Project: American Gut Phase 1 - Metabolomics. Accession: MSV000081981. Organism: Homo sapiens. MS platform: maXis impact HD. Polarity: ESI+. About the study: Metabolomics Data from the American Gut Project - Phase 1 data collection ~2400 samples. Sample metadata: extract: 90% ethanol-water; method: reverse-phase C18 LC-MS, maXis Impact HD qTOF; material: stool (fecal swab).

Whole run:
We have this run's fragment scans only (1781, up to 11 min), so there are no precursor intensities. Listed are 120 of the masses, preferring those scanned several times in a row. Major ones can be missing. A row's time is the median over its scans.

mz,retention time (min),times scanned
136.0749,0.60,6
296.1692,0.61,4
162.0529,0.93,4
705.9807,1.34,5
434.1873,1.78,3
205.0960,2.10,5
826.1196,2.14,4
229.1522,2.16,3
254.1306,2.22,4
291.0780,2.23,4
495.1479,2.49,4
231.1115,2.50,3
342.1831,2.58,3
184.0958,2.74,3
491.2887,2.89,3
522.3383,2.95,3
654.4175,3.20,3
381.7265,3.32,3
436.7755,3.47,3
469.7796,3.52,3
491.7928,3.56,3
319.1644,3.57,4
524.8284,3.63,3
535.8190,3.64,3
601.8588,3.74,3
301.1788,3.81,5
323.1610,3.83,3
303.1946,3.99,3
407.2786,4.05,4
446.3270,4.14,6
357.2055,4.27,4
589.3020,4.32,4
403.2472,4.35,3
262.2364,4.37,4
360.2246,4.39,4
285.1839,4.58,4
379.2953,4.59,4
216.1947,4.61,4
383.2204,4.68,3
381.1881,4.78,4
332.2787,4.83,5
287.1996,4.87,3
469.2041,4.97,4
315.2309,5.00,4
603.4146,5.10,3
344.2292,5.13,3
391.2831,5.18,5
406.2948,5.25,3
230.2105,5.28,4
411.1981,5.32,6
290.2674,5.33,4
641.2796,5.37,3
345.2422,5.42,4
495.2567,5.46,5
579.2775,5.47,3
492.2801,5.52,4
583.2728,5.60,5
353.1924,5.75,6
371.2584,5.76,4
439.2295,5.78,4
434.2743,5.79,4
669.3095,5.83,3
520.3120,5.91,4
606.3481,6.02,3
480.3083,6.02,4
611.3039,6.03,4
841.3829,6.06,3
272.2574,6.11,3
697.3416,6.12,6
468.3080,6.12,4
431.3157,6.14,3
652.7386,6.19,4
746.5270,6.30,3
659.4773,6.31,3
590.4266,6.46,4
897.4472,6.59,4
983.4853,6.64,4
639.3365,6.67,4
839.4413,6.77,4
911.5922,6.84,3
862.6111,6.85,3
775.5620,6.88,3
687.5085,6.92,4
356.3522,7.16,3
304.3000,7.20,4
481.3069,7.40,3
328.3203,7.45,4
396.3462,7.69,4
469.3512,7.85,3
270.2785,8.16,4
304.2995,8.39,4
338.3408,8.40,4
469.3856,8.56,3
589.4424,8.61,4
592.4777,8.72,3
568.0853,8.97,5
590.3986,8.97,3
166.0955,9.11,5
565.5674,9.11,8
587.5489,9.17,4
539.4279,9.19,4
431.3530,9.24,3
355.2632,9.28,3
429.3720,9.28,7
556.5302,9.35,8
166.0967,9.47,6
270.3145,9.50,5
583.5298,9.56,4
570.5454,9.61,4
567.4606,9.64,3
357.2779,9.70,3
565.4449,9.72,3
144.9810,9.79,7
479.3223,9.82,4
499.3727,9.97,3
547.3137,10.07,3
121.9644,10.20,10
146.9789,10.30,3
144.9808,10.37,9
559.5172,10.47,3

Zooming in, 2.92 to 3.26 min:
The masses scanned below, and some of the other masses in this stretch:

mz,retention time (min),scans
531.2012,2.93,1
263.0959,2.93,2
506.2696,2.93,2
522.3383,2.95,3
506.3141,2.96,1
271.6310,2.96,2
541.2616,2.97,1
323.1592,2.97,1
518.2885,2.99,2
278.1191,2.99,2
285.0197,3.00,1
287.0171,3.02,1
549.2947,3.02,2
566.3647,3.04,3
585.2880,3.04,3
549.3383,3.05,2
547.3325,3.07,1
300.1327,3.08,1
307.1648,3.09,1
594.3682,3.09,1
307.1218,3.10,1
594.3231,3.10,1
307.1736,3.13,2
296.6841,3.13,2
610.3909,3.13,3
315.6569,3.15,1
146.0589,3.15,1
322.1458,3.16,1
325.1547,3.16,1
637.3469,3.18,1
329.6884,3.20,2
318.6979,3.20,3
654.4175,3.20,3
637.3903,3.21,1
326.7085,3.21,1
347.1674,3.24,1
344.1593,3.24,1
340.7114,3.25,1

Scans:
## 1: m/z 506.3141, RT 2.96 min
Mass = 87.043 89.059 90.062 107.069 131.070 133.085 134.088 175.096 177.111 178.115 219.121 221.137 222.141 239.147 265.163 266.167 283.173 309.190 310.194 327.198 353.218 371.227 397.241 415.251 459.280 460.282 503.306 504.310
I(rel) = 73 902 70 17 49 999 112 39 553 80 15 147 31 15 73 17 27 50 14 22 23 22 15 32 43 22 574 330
C21H48NO12+; most likely C21H44O12 as [M+NH4]+. No structure assigned. A better scan would help confirm this.
Assigned peaks: 459.280 = C20H43O11+ (loss of CH5NO) | 265.163 = C12H25O6+ | 221.137 = C10H21O5+ | 177.111 = C8H17O4+ | 133.085 = C6H13O3+ | 131.070 = C6H11O3+ | 89.059 = C4H9O2+ | 87.043 = C4H7O2+

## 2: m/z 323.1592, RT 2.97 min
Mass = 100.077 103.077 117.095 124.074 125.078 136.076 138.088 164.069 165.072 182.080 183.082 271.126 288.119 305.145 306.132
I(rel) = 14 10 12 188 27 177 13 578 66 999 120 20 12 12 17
Best ion formula, uncertain: C16H23N2O5+.
Assigned peaks: 182.080 = C9H12NO3+ | 164.069 = C9H10NO2+ | 136.076 = C8H10NO+

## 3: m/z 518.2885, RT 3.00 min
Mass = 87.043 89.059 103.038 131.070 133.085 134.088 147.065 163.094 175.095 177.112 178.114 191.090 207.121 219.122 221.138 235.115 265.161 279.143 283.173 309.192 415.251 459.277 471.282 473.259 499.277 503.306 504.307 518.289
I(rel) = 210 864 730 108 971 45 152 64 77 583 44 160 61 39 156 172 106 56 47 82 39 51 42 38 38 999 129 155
By mass alone: 131.070 C6H11O3+, 103.038 C4H7O3+, 89.059 C4H9O2+, 87.043 C4H7O2+. Often a marker: 89.059 (polyethylene glycol unit); isomers are possible.

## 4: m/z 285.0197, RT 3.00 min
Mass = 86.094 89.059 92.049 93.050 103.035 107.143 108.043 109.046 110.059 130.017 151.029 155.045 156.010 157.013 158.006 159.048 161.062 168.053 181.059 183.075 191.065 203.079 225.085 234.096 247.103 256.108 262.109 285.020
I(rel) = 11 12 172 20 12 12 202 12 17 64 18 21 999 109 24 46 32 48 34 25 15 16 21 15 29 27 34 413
Likely Sulfachloropyridazine, Nc1ccc(S(=O)(=O)Nc2ccc(Cl)nn2)cc1 (C10H9ClN4O2S, [M+H]+). Class: Benzene and substituted derivatives.
Candidates for C10H9ClN4O2S [M+H]+, with the chance of each: Sulfachloropyridazine, Nc1ccc(S(=O)(=O)Nc2ccc(Cl)nn2)cc1: 0.89 | Sulfaclozine, Nc1ccc(S(=O)(=O)Nc2cncc(Cl)n2)cc1: 0.04 | other: 0.07
Assigned peaks: 285.020 = C10H10ClN4O2S+ (precursor) | 156.010 = C6H6NO2S+ (piece *S(=O)(=O)c1ccc(N)cc1) | 130.017 = C4H5ClN3+ (piece *Nc1ccc(Cl)nn1) | 108.043 = C6H6NO+ | 92.049 = C6H6N+ (piece *c1ccc(N)cc1)

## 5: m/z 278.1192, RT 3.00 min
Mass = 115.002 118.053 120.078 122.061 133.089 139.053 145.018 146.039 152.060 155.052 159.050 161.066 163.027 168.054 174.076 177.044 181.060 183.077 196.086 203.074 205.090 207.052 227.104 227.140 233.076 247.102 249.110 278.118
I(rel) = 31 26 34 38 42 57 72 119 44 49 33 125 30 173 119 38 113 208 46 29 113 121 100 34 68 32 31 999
No confident match or formula.

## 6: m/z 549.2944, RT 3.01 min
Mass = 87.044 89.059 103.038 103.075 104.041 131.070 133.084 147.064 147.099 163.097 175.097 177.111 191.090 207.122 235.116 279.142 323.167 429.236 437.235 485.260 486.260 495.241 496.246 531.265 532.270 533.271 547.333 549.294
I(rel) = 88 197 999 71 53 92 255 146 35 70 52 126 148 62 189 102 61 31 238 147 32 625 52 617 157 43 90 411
By mass alone: 131.070 C6H11O3+, 103.038 C4H7O3+, 89.059 C4H9O2+, 87.044 C4H7O2+. Often a marker: 89.059 (polyethylene glycol unit); isomers are possible.

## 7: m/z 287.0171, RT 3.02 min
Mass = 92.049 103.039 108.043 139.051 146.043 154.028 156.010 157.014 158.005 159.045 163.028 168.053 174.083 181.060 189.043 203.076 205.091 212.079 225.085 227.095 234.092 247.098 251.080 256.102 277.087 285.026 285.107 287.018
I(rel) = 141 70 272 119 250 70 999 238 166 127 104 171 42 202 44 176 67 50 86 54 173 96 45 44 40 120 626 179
By mass alone: 103.039 C4H7O3+.

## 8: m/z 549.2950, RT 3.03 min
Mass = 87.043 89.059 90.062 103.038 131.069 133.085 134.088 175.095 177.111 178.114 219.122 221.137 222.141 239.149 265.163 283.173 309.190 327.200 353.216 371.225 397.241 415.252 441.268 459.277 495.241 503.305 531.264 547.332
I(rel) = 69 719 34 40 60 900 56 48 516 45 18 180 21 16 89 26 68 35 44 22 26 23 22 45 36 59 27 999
By mass alone: 89.059 C4H9O2+, 87.043 C4H7O2+. Often a marker: 89.059 (polyethylene glycol unit); isomers are possible.

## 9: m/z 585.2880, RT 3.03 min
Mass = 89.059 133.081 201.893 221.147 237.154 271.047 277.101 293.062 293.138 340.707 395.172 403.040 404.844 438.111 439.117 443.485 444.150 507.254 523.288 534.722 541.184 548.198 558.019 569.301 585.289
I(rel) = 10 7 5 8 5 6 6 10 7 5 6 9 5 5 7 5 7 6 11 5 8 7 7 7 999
Best ion formula, uncertain: C24H50KO13+. A better scan would help confirm this.

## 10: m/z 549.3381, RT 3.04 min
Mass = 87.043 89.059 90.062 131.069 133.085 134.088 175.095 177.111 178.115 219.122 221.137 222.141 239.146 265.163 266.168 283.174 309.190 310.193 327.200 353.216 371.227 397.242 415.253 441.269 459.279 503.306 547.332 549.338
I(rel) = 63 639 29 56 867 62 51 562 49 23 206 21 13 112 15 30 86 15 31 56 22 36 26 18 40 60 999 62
By mass alone: 89.059 C4H9O2+, 87.043 C4H7O2+. Often a marker: 89.059 (polyethylene glycol unit); isomers are possible.

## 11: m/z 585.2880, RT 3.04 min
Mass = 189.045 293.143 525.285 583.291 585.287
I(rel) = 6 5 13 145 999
Best ion formula, uncertain: C24H50KO13+. Another ion of the same compound would help confirm this.

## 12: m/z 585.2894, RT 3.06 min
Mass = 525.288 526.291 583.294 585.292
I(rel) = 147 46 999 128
Best ion formula, uncertain: C24H50KO13+. Another ion of the same compound would help confirm this. Much of the strong signal is not assigned to this ion.

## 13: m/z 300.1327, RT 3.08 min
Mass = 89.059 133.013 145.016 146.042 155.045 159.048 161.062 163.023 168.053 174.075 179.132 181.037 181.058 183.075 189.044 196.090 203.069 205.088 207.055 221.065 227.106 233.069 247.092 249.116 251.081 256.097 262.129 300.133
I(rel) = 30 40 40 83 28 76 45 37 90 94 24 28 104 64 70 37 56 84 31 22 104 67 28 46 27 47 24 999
Best ion formula, uncertain: C11H19ClN7O+. A better scan would help confirm this.

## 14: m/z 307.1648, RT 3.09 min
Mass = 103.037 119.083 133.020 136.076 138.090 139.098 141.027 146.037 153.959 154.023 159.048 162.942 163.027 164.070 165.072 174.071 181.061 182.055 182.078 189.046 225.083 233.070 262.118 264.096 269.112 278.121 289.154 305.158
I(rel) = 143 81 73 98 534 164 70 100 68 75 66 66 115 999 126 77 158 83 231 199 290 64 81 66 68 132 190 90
C16H23N2O4+; most likely C16H22N2O4 as [M+H]+. No structure assigned.
Assigned peaks: 289.154 = C16H21N2O3+ (loss of H2O) | 164.070 = C9H10NO2+ | 138.090 = C8H12NO+ | 136.076 = C8H10NO+

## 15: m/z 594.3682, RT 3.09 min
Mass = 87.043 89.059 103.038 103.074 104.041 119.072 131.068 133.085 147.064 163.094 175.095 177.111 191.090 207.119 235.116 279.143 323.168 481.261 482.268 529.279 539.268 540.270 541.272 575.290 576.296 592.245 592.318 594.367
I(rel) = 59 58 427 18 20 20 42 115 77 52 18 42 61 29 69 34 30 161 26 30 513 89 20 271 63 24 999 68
C25H56NO14+; most likely C25H52O14 as [M+NH4]+. No structure assigned. Much of the strong signal is not assigned to this ion.

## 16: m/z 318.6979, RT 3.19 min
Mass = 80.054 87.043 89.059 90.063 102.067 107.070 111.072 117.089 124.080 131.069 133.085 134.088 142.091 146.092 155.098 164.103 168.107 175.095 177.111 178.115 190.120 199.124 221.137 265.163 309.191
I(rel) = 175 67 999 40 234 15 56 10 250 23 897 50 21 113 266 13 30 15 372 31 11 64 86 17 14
By mass alone: 89.059 C4H9O2+, 87.043 C4H7O2+. Often a marker: 89.059 (polyethylene glycol unit); isomers are possible.

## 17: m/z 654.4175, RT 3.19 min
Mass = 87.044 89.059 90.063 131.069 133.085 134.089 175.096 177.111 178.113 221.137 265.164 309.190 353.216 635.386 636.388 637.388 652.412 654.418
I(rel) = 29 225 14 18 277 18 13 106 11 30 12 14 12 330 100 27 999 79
Tentatively HO-PEG14-OH, OCCOCCOCCOCCOCCOCCOCCOCCOCCOCCOCCOCCOCCOCCO (C28H58O15, [M+NH4]+). What was isolated is the M+2 isotope of that ion.

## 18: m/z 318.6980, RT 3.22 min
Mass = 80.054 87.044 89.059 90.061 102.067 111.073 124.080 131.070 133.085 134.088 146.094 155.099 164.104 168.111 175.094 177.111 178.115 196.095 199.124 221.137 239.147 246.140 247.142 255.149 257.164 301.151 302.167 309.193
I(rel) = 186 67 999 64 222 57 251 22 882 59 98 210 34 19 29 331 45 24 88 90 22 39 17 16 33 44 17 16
By mass alone: 89.059 C4H9O2+, 87.044 C4H7O2+. Often a marker: 89.059 (polyethylene glycol unit); isomers are possible.

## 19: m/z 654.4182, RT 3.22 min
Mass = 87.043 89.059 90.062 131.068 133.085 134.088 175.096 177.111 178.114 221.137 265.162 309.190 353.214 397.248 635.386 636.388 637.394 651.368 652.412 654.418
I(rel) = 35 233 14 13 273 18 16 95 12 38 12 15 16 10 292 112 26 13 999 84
Likely HO-PEG14-OH, OCCOCCOCCOCCOCCOCCOCCOCCOCCOCCOCCOCCOCCOCCO (C28H58O15, [M+NH4]+). What was isolated is the M+2 isotope of that ion.

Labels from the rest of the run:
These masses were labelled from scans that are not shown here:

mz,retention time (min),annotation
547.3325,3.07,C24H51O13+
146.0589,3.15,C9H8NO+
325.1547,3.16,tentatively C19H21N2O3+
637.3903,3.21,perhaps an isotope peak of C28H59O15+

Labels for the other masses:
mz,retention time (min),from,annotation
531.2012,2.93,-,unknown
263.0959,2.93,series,"probably a PEG-type polymer or detergent, one of a series 44.026 Da apart in neutral mass"
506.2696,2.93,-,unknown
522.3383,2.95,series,"probably a PEG-type polymer or detergent, one of a series 44.026 Da apart in neutral mass"
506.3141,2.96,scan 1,probably C21H44O12 [M+NH4]+
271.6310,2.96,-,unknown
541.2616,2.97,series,"probably a PEG-type polymer or detergent, one of a series 44.026 Da apart in neutral mass"
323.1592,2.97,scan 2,tentatively C16H23N2O5+
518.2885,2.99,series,"probably a PEG-type polymer or detergent, one of a series 44.026 Da apart in neutral mass"
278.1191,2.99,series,"probably a PEG-type polymer or detergent, one of a series 44.026 Da apart in neutral mass"
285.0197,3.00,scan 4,"likely Sulfachloropyridazine, C10H9ClN4O2S [M+H]+, often an added standard"
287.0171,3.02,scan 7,unknown
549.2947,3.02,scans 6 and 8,unknown
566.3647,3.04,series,"probably a PEG-type polymer or detergent, one of a series 44.026 Da apart in neutral mass"
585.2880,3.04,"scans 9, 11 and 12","tentatively C24H50KO13+, in a PEG-type series, so probably a contaminant"
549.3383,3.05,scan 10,unknown
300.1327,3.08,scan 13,tentatively C11H19ClN7O+
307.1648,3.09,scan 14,probably C16H22N2O4 [M+H]+
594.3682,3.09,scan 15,probably C25H52O14 [M+NH4]+ (the spectrum may be mixed)
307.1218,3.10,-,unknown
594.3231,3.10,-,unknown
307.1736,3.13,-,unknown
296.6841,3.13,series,"probably a PEG-type polymer or detergent, one of a series 44.026 Da apart in neutral mass"
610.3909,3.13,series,"probably a PEG-type polymer or detergent, one of a series 44.026 Da apart in neutral mass"
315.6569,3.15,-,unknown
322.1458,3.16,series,"probably a PEG-type polymer or detergent, one of a series 44.026 Da apart in neutral mass"
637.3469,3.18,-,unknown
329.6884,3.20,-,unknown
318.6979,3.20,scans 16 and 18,unknown
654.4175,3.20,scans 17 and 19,"perhaps an isotope peak of C28H62NO15+, in a PEG-type series, so probably a contaminant"
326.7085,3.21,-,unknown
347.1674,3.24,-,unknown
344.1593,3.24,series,"probably a PEG-type polymer or detergent, one of a series 44.026 Da apart in neutral mass"
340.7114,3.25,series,"probably a PEG-type polymer or detergent, one of a series 44.026 Da apart in neutral mass"